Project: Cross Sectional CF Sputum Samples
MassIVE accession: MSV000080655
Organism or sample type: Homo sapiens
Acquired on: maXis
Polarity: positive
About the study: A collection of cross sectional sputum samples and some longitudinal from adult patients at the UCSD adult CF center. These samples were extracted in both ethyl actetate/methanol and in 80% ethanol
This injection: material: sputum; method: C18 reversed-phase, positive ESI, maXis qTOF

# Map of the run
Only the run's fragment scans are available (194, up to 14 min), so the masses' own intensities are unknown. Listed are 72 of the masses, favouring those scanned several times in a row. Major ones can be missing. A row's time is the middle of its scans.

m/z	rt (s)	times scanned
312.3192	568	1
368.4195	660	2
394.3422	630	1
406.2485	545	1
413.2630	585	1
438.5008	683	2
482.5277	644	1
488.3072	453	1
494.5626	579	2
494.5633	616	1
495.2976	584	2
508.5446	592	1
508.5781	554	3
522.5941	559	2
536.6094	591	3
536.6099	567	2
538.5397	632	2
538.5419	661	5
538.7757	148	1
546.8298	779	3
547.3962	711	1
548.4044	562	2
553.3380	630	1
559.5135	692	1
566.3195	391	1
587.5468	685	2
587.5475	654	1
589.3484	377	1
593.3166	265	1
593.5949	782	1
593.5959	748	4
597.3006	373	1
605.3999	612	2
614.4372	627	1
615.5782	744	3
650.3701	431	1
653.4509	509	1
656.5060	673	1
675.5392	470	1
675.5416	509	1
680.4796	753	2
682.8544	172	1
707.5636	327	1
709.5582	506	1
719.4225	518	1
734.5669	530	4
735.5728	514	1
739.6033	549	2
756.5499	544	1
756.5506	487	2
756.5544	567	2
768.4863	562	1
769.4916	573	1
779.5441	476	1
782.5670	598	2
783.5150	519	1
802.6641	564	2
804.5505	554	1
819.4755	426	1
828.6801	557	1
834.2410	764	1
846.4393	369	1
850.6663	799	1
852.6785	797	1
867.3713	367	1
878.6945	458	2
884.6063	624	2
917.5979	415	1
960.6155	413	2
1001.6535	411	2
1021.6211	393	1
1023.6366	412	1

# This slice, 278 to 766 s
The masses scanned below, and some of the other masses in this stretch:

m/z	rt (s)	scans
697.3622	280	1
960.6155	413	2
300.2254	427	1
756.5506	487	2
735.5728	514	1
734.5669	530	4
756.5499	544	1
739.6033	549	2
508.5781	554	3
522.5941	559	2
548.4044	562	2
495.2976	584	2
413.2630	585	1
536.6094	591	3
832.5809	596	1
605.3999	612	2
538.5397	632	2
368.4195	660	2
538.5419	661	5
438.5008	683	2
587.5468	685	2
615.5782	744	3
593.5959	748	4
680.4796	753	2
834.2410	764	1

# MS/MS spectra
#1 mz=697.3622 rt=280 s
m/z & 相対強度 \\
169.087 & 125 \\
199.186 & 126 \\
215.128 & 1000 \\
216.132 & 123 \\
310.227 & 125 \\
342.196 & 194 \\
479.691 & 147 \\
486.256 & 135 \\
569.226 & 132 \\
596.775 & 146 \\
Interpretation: Level 4: C39H47F2N8S+.
Fragment ions: 169.087 C7H15F2S+; 199.186 C13H24F+; 310.227 C20H28N3+; 342.196 C23H24N3+; 569.226 C32H31F2N6S+

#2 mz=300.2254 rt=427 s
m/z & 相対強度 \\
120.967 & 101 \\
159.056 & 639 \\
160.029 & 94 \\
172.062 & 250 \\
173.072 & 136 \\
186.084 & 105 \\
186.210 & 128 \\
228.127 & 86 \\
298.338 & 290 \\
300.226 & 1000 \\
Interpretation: Formula: undetermined. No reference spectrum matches.

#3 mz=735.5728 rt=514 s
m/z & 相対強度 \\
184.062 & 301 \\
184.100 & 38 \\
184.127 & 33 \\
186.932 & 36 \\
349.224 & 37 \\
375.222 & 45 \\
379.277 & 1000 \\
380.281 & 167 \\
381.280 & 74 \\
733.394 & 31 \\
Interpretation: Ion formula probably C42H80NaO8+. This scan alone may not settle the call. Some main peaks are unassigned, so the spectrum may be mixed.

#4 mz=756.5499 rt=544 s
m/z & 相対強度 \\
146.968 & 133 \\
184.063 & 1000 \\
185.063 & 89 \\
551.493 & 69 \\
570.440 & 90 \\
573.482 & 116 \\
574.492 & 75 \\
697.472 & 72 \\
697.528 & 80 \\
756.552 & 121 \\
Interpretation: Ion formula probably C42H79NO8P+. This scan alone may not settle the call. Some main peaks are unassigned, so the spectrum may be mixed.

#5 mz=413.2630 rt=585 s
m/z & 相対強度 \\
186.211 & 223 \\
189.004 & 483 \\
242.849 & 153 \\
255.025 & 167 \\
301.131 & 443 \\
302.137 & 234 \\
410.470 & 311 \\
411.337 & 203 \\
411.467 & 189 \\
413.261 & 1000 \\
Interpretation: Formula: undetermined. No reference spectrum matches.

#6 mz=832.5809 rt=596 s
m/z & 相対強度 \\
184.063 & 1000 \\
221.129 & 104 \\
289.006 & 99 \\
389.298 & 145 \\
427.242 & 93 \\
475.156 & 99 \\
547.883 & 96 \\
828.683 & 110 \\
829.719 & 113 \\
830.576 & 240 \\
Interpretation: Ion formula probably C48H83NO8P+. This scan alone may not settle the call. Some main peaks are unassigned, so the spectrum may be mixed.

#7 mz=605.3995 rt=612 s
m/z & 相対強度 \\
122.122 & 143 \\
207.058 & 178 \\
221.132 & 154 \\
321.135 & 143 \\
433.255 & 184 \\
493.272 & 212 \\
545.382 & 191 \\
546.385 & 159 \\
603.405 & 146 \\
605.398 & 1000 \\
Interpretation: Ion formula probably C33H58NaO8+. Another ion of the same compound would help confirm this.

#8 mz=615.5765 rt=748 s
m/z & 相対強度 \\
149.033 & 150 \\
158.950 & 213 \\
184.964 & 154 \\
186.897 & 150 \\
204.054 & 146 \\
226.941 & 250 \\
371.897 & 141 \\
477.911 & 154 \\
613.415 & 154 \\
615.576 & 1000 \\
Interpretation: Ion formula probably C38H76N2NaO2+. Another ion of the same compound would help confirm this. Some main peaks are unassigned, so the spectrum may be mixed.

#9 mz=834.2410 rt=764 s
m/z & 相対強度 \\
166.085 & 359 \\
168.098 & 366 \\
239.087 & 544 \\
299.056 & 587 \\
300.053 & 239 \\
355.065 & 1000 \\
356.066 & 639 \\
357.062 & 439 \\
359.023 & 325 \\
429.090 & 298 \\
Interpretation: Ion formula probably C38H44NO20+. Confidence 0.57.
Fragment ions: 239.087 C19H11+; 299.056 C16H11O6+; 355.065 C15H15O10+; 356.066 C7H18NO15+; 357.062 C18H13O8+; 359.023 C13H11O12+

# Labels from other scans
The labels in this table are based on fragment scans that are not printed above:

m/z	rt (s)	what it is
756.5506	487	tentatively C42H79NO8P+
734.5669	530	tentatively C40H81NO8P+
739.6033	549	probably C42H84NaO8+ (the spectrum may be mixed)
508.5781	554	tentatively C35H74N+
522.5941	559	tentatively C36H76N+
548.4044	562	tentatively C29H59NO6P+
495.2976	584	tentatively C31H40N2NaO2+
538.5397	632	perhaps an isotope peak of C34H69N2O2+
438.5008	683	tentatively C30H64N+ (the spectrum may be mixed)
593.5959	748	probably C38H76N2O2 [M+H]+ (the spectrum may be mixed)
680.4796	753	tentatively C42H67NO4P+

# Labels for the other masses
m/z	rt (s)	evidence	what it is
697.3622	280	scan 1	C39H47F2N8S+
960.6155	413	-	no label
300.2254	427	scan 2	no label
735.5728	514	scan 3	tentatively C42H80NaO8+ (the spectrum may be mixed)
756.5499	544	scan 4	tentatively C42H79NO8P+ (the spectrum may be mixed)
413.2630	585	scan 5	no label
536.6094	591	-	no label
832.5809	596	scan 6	tentatively C48H83NO8P+ (the spectrum may be mixed)
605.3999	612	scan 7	tentatively C33H58NaO8+
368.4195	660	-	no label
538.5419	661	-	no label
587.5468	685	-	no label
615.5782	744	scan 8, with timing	probably [M+Na]+ of the molecule that gives 593.5959 (C38H76N2O2)
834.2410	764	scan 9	tentatively C38H44NO20+

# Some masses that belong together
- At 748 s, 2 masses probably come from one molecule, C38H76N2O2: 593.5959 [M+H]+ and 615.5782 [M+Na]+.